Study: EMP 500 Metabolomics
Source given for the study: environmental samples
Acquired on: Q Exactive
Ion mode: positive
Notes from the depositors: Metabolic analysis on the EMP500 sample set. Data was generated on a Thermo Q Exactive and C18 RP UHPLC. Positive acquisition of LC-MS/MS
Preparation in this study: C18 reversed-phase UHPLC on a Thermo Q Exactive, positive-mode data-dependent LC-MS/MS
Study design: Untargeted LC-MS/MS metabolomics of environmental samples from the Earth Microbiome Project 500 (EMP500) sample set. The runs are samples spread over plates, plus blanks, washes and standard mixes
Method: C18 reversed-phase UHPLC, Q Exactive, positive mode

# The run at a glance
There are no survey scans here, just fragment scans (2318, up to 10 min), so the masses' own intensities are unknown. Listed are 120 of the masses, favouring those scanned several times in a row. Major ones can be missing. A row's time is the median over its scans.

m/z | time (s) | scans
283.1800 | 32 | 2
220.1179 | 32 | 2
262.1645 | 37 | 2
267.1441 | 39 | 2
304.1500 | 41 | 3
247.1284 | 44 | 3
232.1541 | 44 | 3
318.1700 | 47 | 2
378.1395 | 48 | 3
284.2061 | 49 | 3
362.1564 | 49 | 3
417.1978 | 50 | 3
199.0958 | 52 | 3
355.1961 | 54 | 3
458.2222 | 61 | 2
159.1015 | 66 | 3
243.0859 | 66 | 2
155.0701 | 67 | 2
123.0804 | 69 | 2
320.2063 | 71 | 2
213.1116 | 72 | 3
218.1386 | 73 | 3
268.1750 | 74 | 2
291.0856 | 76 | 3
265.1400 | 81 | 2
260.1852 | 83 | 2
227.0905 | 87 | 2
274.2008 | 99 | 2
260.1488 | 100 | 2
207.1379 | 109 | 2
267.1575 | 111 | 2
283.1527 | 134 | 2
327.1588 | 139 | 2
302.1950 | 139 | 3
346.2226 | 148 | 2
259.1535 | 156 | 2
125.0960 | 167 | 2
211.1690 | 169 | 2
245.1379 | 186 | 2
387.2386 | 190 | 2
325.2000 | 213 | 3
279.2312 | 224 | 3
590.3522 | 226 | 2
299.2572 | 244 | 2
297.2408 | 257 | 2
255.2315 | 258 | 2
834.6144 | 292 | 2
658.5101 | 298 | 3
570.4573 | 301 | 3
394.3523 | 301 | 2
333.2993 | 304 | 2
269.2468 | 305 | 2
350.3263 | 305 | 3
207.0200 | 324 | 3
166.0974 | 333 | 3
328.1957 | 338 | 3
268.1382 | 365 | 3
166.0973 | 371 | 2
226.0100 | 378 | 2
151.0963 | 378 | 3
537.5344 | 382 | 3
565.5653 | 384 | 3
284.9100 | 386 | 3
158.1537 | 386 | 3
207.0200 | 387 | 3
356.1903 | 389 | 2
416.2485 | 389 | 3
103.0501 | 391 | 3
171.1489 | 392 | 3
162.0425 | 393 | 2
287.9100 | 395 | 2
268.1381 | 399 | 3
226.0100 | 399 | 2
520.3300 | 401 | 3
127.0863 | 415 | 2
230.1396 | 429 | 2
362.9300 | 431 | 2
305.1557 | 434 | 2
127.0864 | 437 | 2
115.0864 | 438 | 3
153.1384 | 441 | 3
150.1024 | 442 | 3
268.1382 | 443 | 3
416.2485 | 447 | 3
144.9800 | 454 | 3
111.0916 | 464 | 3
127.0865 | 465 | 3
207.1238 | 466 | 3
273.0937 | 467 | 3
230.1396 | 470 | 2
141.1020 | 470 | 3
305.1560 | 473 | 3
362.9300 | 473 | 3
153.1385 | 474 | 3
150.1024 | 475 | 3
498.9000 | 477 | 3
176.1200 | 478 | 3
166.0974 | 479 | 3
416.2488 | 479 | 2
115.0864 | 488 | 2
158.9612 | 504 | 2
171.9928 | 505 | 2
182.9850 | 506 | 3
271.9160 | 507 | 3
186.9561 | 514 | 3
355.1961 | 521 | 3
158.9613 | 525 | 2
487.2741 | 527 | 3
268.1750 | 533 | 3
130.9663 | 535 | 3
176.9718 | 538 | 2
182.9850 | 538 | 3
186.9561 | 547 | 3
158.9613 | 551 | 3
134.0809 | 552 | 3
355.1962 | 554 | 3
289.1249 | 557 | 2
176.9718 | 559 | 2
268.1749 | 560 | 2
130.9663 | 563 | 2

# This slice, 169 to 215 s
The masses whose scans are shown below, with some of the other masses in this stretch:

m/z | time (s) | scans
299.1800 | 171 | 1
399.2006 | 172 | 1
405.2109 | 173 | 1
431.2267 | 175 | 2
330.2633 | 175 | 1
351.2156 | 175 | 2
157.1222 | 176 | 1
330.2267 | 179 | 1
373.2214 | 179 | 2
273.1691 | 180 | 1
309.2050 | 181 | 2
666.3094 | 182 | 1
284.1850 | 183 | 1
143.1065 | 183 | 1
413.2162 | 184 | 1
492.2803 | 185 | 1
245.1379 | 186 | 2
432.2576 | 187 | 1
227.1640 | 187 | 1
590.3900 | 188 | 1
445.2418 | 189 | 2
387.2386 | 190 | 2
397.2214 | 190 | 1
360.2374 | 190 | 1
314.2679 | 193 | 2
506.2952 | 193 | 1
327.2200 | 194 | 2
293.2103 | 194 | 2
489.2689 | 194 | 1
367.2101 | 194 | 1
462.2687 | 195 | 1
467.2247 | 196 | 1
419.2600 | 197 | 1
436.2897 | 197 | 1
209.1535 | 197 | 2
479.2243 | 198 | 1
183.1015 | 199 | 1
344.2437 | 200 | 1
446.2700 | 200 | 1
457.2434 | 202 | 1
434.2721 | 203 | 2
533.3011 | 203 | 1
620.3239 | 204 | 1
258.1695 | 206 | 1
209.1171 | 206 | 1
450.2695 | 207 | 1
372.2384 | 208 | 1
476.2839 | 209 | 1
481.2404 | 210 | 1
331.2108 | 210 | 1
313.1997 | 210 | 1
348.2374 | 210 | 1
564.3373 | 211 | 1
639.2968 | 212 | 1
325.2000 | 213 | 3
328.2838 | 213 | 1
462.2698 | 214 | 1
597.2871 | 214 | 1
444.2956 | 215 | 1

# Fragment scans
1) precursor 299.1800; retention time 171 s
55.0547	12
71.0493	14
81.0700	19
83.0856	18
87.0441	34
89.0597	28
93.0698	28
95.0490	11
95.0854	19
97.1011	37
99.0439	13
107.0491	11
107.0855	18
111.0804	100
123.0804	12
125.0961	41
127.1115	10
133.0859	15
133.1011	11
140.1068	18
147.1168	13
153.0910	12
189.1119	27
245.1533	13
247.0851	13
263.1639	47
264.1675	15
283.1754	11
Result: By mass alone: 147.1168 C11H15+, 140.1068 C8H14NO+, 133.1011 C10H13+, 133.0859 C6H13O3+, 127.1115 C8H15O+, 125.0961 C8H13O+, 123.0804 C8H11O+, 111.0804 C7H11O+, 107.0855 C8H11+, 107.0491 C7H7O+, 99.0439 C5H7O2+, 97.1011 C7H13+, 95.0854 C7H11+, 95.0490 C6H7O+, 93.0698 C7H9+, 89.0597 C4H9O2+, 87.0441 C4H7O2+, 83.0856 C6H11+, 81.0700 C6H9+, 71.0493 C4H7O+, 55.0547 C4H7+. Formula: undetermined. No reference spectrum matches.

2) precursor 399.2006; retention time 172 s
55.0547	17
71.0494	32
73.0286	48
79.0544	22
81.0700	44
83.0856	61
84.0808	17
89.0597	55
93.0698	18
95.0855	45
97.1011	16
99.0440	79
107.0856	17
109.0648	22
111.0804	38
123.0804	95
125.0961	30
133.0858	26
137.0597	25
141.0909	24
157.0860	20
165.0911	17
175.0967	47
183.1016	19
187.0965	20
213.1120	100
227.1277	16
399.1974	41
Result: By mass alone: 157.0860 C8H13O3+, 141.0909 C8H13O2+, 133.0858 C6H13O3+, 125.0961 C8H13O+, 123.0804 C8H11O+, 111.0804 C7H11O+, 109.0648 C7H9O+, 107.0856 C8H11+, 99.0440 C5H7O2+, 97.1011 C7H13+, 95.0855 C7H11+, 93.0698 C7H9+, 89.0597 C4H9O2+, 84.0808 C5H10N+, 83.0856 C6H11+, 81.0700 C6H9+, 79.0544 C6H7+, 73.0286 C3H5O2+, 71.0494 C4H7O+, 55.0547 C4H7+. Formula: undetermined. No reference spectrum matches.

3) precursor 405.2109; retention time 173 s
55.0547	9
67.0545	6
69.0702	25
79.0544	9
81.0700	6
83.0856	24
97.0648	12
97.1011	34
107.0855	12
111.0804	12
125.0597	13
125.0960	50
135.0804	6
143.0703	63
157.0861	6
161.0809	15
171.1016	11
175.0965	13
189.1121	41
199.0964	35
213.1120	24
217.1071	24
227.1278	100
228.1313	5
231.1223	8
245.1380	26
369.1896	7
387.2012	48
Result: Ion formula probably C19H33O9+.
Annotated peaks:
55.0547: C4H7+
67.0545: C5H7+
69.0702: C5H9+
79.0544: C6H7+
81.0700: C6H9+
83.0856: C6H11+
97.0648: C6H9O+
97.1011: C7H13+
107.0855: C8H11+
111.0804: C7H11O+
125.0597: C7H9O2+
125.0960: C8H13O+
135.0804: C9H11O+
143.0703: C7H11O3+
157.0861: C8H13O3+
161.0809: C7H13O4+
171.1016: C9H15O3+
175.0965: C8H15O4+
189.1121: C9H17O4+
199.0964: C10H15O4+
213.1120: C11H17O4+ loss of C8H16O5
217.1071: C10H17O5+ loss of C9H16O4
227.1278: C12H19O4+ loss of C7H14O5
231.1223: C11H19O5+ loss of C8H14O4
245.1380: C12H21O5+ loss of C7H12O4
369.1896: C19H29O7+ loss of 2 H2O
387.2012: C19H31O8+ loss of H2O

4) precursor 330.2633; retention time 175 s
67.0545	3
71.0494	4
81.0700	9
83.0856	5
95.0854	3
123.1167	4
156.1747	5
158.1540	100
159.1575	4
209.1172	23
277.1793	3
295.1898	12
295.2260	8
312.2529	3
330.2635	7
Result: Ion C18H36NO4+, likely [M+H]+ of C18H35NO4; structure open. (p = 0.81).
Annotated peaks:
71.0494: C4H7O+
81.0700: C6H9+
83.0856: C6H11+
156.1747: C10H22N+ loss of C8H14O4
158.1540: C9H20NO+ loss of C9H16O3
295.2260: C18H31O3+ loss of H2O + NH3
330.2635: C18H36NO4+ (precursor)

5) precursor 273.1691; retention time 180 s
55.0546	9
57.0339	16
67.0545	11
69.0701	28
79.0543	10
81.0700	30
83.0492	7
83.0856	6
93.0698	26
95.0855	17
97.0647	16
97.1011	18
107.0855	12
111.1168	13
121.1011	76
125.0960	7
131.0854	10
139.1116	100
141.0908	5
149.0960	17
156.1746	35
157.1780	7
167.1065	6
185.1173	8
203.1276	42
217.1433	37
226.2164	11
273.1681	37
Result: Ion C14H25O5+, likely [M+H]+ of C14H24O5; structure open. (p = 0.80).
Annotated peaks:
55.0546: C4H7+
57.0339: C3H5O+
67.0545: C5H7+
69.0701: C5H9+
79.0543: C6H7+ loss of C8H18O5
81.0700: C6H9+ loss of C8H16O5
83.0492: C5H7O+ loss of C9H18O4
83.0856: C6H11+ loss of C8H14O5
93.0698: C7H9+ loss of C7H16O5
95.0855: C7H11+ loss of C7H14O5
97.0647: C6H9O+ loss of C8H16O4
97.1011: C7H13+ loss of C7H12O5
107.0855: C8H11+ loss of C6H14O5
111.1168: C8H15+ loss of C6H10O5
121.1011: C9H13+ loss of C5H12O5
125.0960: C8H13O+ loss of C6H12O4
131.0854: C10H11+
139.1116: C9H15O+ loss of C5H10O4
141.0908: C8H13O2+ loss of C6H12O3
149.0960: C10H13O+
167.1065: C10H15O2+ loss of C4H10O3
185.1173: C10H17O3+ loss of C4H8O2
203.1276: C10H19O4+ loss of C4H6O
217.1433: C11H21O4+ loss of C3H4O
273.1681: C14H25O5+ (precursor)

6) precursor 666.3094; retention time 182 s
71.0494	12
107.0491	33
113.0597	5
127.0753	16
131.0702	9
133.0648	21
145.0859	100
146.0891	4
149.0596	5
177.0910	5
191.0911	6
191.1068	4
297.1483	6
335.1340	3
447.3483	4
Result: By mass alone: 145.0859 C7H13O3+, 131.0702 C6H11O3+, 127.0753 C7H11O2+, 113.0597 C6H9O2+, 107.0491 C7H7O+, 71.0494 C4H7O+. Ranked ion formulas (unconfirmed): C26H53NO16P+ 0.18. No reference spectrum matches.

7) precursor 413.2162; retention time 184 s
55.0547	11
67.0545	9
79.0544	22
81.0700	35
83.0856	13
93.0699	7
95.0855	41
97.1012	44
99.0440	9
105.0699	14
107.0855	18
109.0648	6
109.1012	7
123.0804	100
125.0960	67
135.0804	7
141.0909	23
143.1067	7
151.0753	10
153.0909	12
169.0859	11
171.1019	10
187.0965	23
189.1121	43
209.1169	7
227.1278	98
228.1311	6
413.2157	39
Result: Ranked ion formulas (unconfirmed): C21H33O8+ 0.84. The first would be C21H32O8 as [M+H]+. If C21H33O8+: assigned product ions: 227.1278 C12H19O4+, 209.1169 C12H17O3+, 189.1121 C9H17O4+, 187.0965 C9H15O4+, 171.1019 C9H15O3+, 169.0859 C9H13O3+, 153.0909 C9H13O2+, 151.0753 C9H11O2+, 143.1067 C8H15O2+, 141.0909 C8H13O2+, 135.0804 C9H11O+, 125.0960 C8H13O+, 123.0804 C8H11O+, 109.1012 C8H13+, 109.0648 C7H9O+, 107.0855 C8H11+, 105.0699 C8H9+, 99.0440 C5H7O2+, 97.1012 C7H13+, 95.0855 C7H11+, 93.0699 C7H9+, 83.0856 C6H11+, 81.0700 C6H9+, 79.0544 C6H7+, 67.0545 C5H7+, 55.0547 C4H7+. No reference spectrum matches. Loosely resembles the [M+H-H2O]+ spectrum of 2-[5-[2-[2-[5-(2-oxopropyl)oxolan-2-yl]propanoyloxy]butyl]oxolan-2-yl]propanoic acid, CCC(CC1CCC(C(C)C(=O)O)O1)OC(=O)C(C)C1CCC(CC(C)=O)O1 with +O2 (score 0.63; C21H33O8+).

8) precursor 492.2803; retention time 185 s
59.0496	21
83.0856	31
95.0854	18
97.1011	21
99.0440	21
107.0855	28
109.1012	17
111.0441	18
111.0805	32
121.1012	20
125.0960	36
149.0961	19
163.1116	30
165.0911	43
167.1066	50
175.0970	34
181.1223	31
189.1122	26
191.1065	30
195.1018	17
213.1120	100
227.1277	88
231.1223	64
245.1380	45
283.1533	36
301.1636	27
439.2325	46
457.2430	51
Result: Ion formula probably C23H42NO10+.
Annotated peaks:
59.0496: C3H7O+
83.0856: C6H11+
95.0854: C7H11+
97.1011: C7H13+
99.0440: C5H7O2+
107.0855: C8H11+
109.1012: C8H13+
111.0441: C6H7O2+
111.0805: C7H11O+
121.1012: C9H13+
125.0960: C8H13O+
149.0961: C10H13O+
163.1116: C11H15O+
165.0911: C10H13O2+
167.1066: C10H15O2+
175.0970: C8H15O4+
181.1223: C11H17O2+
189.1122: C9H17O4+
191.1065: C12H15O2+
195.1018: C11H15O3+
213.1120: C11H17O4+
227.1277: C12H19O4+
231.1223: C11H19O5+
245.1380: C12H21O5+
283.1533: C15H23O5+
301.1636: C15H25O6+ loss of C8H17NO4
439.2325: C23H35O8+ loss of 2 H2O + NH3
457.2430: C23H37O9+ loss of H2O + NH3

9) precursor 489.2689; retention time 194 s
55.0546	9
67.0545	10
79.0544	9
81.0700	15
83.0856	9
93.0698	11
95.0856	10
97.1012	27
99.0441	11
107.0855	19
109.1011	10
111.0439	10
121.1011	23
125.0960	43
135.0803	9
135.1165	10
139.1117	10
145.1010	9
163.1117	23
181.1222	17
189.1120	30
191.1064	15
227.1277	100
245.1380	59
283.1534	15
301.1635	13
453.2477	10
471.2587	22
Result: Ion formula C24H41O10+; adduct and structure open. (p = 0.98).
Annotated peaks:
55.0546: C4H7+
67.0545: C5H7+
79.0544: C6H7+
81.0700: C6H9+
83.0856: C6H11+
93.0698: C7H9+
95.0856: C7H11+
97.1012: C7H13+
99.0441: C5H7O2+
107.0855: C8H11+
109.1011: C8H13+
111.0439: C6H7O2+
121.1011: C9H13+
125.0960: C8H13O+
135.0803: C9H11O+
135.1165: C10H15+
139.1117: C9H15O+
145.1010: C11H13+
163.1117: C11H15O+
181.1222: C11H17O2+
189.1120: C9H17O4+
191.1064: C12H15O2+
227.1277: C12H19O4+
245.1380: C12H21O5+
283.1534: C15H23O5+
301.1635: C15H25O6+ loss of C9H16O4
453.2477: C24H37O8+ loss of 2 H2O
471.2587: C24H39O9+ loss of H2O

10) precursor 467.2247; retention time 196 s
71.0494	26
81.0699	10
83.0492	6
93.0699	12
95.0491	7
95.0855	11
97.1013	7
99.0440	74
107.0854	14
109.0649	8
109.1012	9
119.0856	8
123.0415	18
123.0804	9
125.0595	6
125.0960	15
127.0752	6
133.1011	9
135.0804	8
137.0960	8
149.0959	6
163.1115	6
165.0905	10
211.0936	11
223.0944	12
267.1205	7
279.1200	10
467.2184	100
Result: By mass alone: 163.1115 C11H15O+, 149.0959 C10H13O+, 137.0960 C9H13O+, 135.0804 C9H11O+, 133.1011 C10H13+, 127.0752 C7H11O2+, 125.0960 C8H13O+, 125.0595 C7H9O2+, 123.0804 C8H11O+, 119.0856 C9H11+, 109.1012 C8H13+, 109.0649 C7H9O+, 107.0854 C8H11+, 99.0440 C5H7O2+, 97.1013 C7H13+, 95.0855 C7H11+, 95.0491 C6H7O+, 93.0699 C7H9+, 83.0492 C5H7O+, 81.0699 C6H9+, 71.0494 C4H7O+. Ranked ion formulas (unconfirmed): C22H36NaO9+ 0.25. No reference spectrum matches.

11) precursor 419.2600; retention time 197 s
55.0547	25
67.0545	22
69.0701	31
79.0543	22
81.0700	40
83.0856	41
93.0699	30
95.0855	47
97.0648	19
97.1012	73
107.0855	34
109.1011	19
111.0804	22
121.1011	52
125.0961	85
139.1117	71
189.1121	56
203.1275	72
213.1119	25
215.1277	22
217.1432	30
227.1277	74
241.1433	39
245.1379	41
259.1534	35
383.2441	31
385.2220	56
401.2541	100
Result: By mass alone: 139.1117 C9H15O+, 125.0961 C8H13O+, 121.1011 C9H13+, 111.0804 C7H11O+, 109.1011 C8H13+, 107.0855 C8H11+, 97.1012 C7H13+, 97.0648 C6H9O+, 95.0855 C7H11+, 93.0699 C7H9+, 83.0856 C6H11+, 81.0700 C6H9+, 79.0543 C6H7+, 69.0701 C5H9+, 67.0545 C5H7+, 55.0547 C4H7+. Formula: undetermined. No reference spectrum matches.

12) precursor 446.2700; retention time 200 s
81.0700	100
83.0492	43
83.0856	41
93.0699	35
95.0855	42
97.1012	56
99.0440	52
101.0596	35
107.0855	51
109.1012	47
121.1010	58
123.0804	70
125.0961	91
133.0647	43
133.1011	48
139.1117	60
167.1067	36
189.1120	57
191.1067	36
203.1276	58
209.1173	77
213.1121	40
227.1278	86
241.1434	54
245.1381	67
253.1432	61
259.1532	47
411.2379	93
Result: By mass alone: 139.1117 C9H15O+, 133.1011 C10H13+, 125.0961 C8H13O+, 123.0804 C8H11O+, 121.1010 C9H13+, 109.1012 C8H13+, 107.0855 C8H11+, 101.0596 C5H9O2+, 99.0440 C5H7O2+, 97.1012 C7H13+, 95.0855 C7H11+, 93.0699 C7H9+, 83.0856 C6H11+, 83.0492 C5H7O+, 81.0700 C6H9+. Formula: undetermined. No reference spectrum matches.

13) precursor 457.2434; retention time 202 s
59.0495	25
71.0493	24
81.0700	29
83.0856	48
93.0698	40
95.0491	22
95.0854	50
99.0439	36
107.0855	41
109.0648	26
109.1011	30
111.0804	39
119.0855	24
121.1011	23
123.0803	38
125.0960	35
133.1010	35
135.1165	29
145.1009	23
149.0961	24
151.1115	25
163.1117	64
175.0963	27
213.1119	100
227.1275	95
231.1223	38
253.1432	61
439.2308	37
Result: Ion formula probably C23H37O9+. This ion alone may not settle the call. (p = 0.62).
Annotated peaks:
59.0495: C3H7O+
71.0493: C4H7O+
81.0700: C6H9+
83.0856: C6H11+
93.0698: C7H9+
95.0491: C6H7O+
95.0854: C7H11+
99.0439: C5H7O2+
107.0855: C8H11+
109.0648: C7H9O+
109.1011: C8H13+
111.0804: C7H11O+
119.0855: C9H11+
121.1011: C9H13+
123.0803: C8H11O+
125.0960: C8H13O+
133.1010: C10H13+
135.1165: C10H15+
145.1009: C11H13+
149.0961: C10H13O+
151.1115: C10H15O+
163.1117: C11H15O+
175.0963: C8H15O4+
213.1119: C11H17O4+
227.1275: C12H19O4+
231.1223: C11H19O5+
253.1432: C14H21O4+
439.2308: C23H35O8+ loss of H2O

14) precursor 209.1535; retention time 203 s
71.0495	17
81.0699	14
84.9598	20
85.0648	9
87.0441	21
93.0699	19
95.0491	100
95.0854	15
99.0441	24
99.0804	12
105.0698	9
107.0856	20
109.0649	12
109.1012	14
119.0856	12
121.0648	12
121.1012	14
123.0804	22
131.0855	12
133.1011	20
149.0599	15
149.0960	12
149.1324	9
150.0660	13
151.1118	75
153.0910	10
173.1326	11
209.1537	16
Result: Ion C13H21O2+, likely [M+H]+ of C13H20O2; structure open. (p = 0.78).
Annotated peaks:
71.0495: C4H7O+ loss of C9H14O
81.0699: C6H9+ loss of C7H12O2
85.0648: C5H9O+ loss of C8H12O
87.0441: C4H7O2+ loss of C9H14
93.0699: C7H9+ loss of C6H12O2
95.0491: C6H7O+ loss of C7H14O
95.0854: C7H11+ loss of C6H10O2
99.0441: C5H7O2+ loss of C8H14
99.0804: C6H11O+ loss of C7H10O
105.0698: C8H9+ loss of C5H12O2
107.0856: C8H11+ loss of C5H10O2
109.0649: C7H9O+ loss of C6H12O
109.1012: C8H13+ loss of C5H8O2
119.0856: C9H11+ loss of C4H10O2
121.0648: C8H9O+ loss of C5H12O
121.1012: C9H13+ loss of C4H8O2
123.0804: C8H11O+ loss of C5H10O
131.0855: C10H11+
133.1011: C10H13+ loss of C3H8O2
149.0960: C10H13O+ loss of C3H8O
149.1324: C11H17+ loss of C2H4O2
151.1118: C10H15O+ loss of C3H6O
153.0910: C9H13O2+ loss of C4H8
173.1326: C13H17+ loss of 2 H2O
209.1537: C13H21O2+ (precursor)

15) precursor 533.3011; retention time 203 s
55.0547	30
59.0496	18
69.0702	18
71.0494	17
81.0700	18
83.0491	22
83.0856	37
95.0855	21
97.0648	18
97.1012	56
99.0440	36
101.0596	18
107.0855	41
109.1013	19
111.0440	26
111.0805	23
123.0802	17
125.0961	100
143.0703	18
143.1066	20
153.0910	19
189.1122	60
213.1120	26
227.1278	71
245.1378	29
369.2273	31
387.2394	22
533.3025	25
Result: By mass alone: 143.1066 C8H15O2+, 143.0703 C7H11O3+, 125.0961 C8H13O+, 123.0802 C8H11O+, 111.0805 C7H11O+, 111.0440 C6H7O2+, 109.1013 C8H13+, 107.0855 C8H11+, 101.0596 C5H9O2+, 99.0440 C5H7O2+, 97.1012 C7H13+, 97.0648 C6H9O+, 95.0855 C7H11+, 83.0856 C6H11+, 83.0491 C5H7O+, 81.0700 C6H9+, 71.0494 C4H7O+, 69.0702 C5H9+, 59.0496 C3H7O+, 55.0547 C4H7+. Ranked ion formulas (unconfirmed): C32H41N2O5+ 0.37. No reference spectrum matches.

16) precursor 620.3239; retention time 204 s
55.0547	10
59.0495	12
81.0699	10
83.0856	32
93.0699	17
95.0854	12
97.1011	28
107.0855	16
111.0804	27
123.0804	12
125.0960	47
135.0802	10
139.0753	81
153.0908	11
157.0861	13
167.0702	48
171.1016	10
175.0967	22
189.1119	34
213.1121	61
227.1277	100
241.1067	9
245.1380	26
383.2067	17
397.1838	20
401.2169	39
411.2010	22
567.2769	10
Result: Ion formula probably C29H50NO13+.
Annotated peaks:
55.0547: C4H7+
59.0495: C3H7O+
81.0699: C6H9+
83.0856: C6H11+
93.0699: C7H9+
95.0854: C7H11+
97.1011: C7H13+
107.0855: C8H11+
111.0804: C7H11O+
123.0804: C8H11O+
125.0960: C8H13O+
135.0802: C9H11O+
139.0753: C8H11O2+
153.0908: C9H13O2+
157.0861: C8H13O3+
167.0702: C9H11O3+
171.1016: C9H15O3+
175.0967: C8H15O4+
189.1119: C9H17O4+
213.1121: C11H17O4+
227.1277: C12H19O4+
241.1067: C12H17O5+
245.1380: C12H21O5+
383.2067: C20H31O7+
397.1838: C20H29O8+
401.2169: C20H33O8+
411.2010: C21H31O8+

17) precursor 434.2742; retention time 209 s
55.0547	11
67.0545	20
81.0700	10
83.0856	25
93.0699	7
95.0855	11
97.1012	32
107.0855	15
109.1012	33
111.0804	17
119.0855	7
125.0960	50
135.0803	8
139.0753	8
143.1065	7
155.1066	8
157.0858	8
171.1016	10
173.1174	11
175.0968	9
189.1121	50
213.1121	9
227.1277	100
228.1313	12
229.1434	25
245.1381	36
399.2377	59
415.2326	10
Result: Ion C21H40NO8+, likely [M+NH4]+ of C21H36O8; structure open. (p = 0.97).
Annotated peaks:
55.0547: C4H7+
67.0545: C5H7+
81.0700: C6H9+
83.0856: C6H11+
93.0699: C7H9+
95.0855: C7H11+
97.1012: C7H13+
107.0855: C8H11+
109.1012: C8H13+
111.0804: C7H11O+
119.0855: C9H11+
125.0960: C8H13O+
135.0803: C9H11O+
139.0753: C8H11O2+
143.1065: C8H15O2+
155.1066: C9H15O2+
157.0858: C8H13O3+
171.1016: C9H15O3+
173.1174: C9H17O3+
175.0968: C8H15O4+
189.1121: C9H17O4+
213.1121: C11H17O4+
227.1277: C12H19O4+
229.1434: C12H21O4+
245.1381: C12H21O5+ loss of C9H19NO3
399.2377: C21H35O7+ loss of H2O + NH3

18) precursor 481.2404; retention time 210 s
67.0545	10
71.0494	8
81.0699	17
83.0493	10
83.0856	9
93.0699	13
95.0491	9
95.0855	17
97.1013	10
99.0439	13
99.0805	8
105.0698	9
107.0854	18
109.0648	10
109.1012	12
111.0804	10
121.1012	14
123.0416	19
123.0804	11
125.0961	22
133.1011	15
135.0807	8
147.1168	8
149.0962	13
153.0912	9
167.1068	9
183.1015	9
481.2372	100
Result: By mass alone: 149.0962 C10H13O+, 147.1168 C11H15+, 135.0807 C9H11O+, 133.1011 C10H13+, 125.0961 C8H13O+, 123.0804 C8H11O+, 121.1012 C9H13+, 111.0804 C7H11O+, 109.1012 C8H13+, 109.0648 C7H9O+, 107.0854 C8H11+, 105.0698 C8H9+, 99.0805 C6H11O+, 99.0439 C5H7O2+, 97.1013 C7H13+, 95.0855 C7H11+, 95.0491 C6H7O+, 93.0699 C7H9+, 83.0856 C6H11+, 83.0493 C5H7O+, 81.0699 C6H9+, 71.0494 C4H7O+, 67.0545 C5H7+. Ranked ion formulas (unconfirmed): C23H38NaO9+ 0.29. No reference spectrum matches.

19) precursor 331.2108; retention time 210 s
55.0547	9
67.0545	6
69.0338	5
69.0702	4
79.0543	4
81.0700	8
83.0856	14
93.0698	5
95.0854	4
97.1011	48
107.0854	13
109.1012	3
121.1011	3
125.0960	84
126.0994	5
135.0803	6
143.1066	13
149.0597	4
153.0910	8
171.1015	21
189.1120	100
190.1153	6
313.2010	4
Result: Ion C17H31O6+, likely [M+H]+ of C17H30O6; structure open. (p = 0.98).
Candidates for C17H30O6 [M+H]+, with the chance of each:
O=C(O)CCCCCCCOC(=O)CCCCCCCC(=O)O (in silico): 10%
none of these: 90%
Annotated peaks:
55.0547: C4H7+
67.0545: C5H7+
69.0338: C4H5O+
81.0700: C6H9+
83.0856: C6H11+
93.0698: C7H9+
95.0854: C7H11+
97.1011: C7H13+
107.0854: C8H11+
125.0960: C8H13O+
135.0803: C9H11O+
143.1066: C8H15O2+ loss of C9H16O4
149.0597: C9H9O2+
153.0910: C9H13O2+ loss of C8H18O4
171.1015: C9H15O3+ loss of C8H16O3
189.1120: C9H17O4+ loss of C8H14O2

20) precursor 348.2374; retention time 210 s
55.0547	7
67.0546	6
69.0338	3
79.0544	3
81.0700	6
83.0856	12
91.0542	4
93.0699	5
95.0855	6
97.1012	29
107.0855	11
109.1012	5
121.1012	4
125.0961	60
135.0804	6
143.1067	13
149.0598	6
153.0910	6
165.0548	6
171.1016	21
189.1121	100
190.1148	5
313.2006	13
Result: Appears at about the same time as scan 19, and the two masses fit one molecule, C17H30O6, as [M+H]+ there and [M+NH4]+ here. So this ion is probably C17H34NO6+.
Annotated peaks:
55.0547: C4H7+
67.0546: C5H7+
81.0700: C6H9+
83.0856: C6H11+
93.0699: C7H9+
95.0855: C7H11+
97.1012: C7H13+
107.0855: C8H11+
109.1012: C8H13+
125.0961: C8H13O+
135.0804: C9H11O+
143.1067: C8H15O2+
149.0598: C9H9O2+
153.0910: C9H13O2+
165.0548: C9H9O3+
171.1016: C9H15O3+ loss of C8H19NO3
189.1121: C9H17O4+ loss of C8H17NO2
313.2006: C17H29O5+ loss of H2O + NH3

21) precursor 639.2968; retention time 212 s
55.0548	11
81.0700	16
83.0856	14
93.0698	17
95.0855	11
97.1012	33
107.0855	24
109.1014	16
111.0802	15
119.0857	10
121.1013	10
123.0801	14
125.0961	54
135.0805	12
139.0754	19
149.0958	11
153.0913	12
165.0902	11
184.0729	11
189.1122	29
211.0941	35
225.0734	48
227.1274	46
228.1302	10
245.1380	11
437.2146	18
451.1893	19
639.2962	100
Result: By mass alone: 153.0913 C9H13O2+, 135.0805 C9H11O+, 125.0961 C8H13O+, 121.1013 C9H13+, 119.0857 C9H11+, 111.0802 C7H11O+, 109.1014 C8H13+, 107.0855 C8H11+, 97.1012 C7H13+, 95.0855 C7H11+, 93.0698 C7H9+, 83.0856 C6H11+, 81.0700 C6H9+, 55.0548 C4H7+. Ranked ion formulas (unconfirmed): C34H48NaO8S+ 0.08. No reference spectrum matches.

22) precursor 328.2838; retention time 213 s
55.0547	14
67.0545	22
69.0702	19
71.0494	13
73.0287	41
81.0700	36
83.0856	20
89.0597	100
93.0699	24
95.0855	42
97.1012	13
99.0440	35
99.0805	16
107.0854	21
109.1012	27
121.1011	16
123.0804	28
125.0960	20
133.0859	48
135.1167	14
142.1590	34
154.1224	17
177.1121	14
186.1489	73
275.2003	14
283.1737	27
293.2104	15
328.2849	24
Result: Ion formula C19H38NO3+; adduct and structure open. (p = 1.00).
Annotated peaks:
55.0547: C4H7+
67.0545: C5H7+
69.0702: C5H9+
71.0494: C4H7O+
73.0287: C3H5O2+
81.0700: C6H9+
83.0856: C6H11+
93.0699: C7H9+
95.0855: C7H11+
97.1012: C7H13+
99.0440: C5H7O2+
99.0805: C6H11O+
107.0854: C8H11+
109.1012: C8H13+
121.1011: C9H13+
123.0804: C8H11O+
125.0960: C8H13O+
135.1167: C10H15+
154.1224: C9H16NO+ loss of C10H22O2
186.1489: C10H20NO2+ loss of C9H18O
328.2849: C19H38NO3+ (precursor)

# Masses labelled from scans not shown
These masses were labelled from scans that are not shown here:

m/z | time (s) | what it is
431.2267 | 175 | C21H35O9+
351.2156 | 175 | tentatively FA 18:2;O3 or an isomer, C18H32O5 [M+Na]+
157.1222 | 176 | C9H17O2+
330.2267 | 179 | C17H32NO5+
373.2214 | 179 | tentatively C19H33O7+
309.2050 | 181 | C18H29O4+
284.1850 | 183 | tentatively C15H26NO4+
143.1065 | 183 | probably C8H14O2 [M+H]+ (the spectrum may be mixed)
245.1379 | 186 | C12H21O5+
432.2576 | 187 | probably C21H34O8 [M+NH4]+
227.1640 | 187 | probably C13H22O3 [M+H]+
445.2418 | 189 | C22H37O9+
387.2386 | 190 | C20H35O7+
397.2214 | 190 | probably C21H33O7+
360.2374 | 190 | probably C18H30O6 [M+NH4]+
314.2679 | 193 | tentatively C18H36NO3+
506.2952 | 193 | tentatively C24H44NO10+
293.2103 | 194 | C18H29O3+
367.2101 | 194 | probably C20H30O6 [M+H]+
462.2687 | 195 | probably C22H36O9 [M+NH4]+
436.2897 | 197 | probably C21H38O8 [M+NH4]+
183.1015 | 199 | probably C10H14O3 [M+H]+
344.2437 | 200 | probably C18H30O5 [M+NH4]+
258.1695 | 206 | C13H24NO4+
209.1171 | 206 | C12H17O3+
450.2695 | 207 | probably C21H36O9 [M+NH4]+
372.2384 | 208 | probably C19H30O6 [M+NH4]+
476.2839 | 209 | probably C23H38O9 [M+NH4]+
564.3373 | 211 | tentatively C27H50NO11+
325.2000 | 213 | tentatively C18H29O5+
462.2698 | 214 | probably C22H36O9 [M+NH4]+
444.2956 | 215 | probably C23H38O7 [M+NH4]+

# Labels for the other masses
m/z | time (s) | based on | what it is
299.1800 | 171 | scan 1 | not assigned
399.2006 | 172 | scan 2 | not assigned
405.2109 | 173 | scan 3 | tentatively C19H33O9+
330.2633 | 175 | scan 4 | probably C18H35NO4 [M+H]+
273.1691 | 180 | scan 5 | probably C14H24O5 [M+H]+
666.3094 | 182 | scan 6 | not assigned
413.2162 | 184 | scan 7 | not assigned
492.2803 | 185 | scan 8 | tentatively C23H42NO10+
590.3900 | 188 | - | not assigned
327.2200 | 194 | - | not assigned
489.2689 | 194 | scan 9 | C24H41O10+
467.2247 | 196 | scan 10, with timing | probably [M+Na]+ of the molecule that gives 462.2687 (C22H36O9)
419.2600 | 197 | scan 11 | not assigned
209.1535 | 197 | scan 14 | probably C13H20O2 [M+H]+
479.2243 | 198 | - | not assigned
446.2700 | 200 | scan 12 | not assigned
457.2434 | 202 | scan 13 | tentatively C23H37O9+
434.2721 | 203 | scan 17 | probably C21H36O8 [M+NH4]+
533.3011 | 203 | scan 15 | not assigned
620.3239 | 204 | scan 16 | tentatively C29H50NO13+
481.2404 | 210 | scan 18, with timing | probably [M+Na]+ of the molecule that gives 476.2839 (C23H38O9)
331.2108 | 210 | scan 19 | probably C17H30O6 [M+H]+
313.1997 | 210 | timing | probably [M+H-H2O]+ of the molecule that gives 331.2108 (C17H30O6)
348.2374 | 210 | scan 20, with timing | probably [M+NH4]+ of the molecule that gives 331.2108 (C17H30O6)
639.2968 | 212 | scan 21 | not assigned
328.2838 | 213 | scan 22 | C19H38NO3+
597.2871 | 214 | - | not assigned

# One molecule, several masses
- At 195 s, 2 masses probably come from one molecule, C22H36O9: 462.2687 [M+NH4]+ and 467.2247 [M+Na]+.
- At 209 s, 2 masses probably come from one molecule, C23H38O9: 476.2839 [M+NH4]+ and 481.2404 [M+Na]+.
- At 210 s, 3 masses probably come from one molecule, C17H30O6: 331.2108 [M+H]+, 348.2374 [M+NH4]+ and 313.1997 [M+H-H2O]+.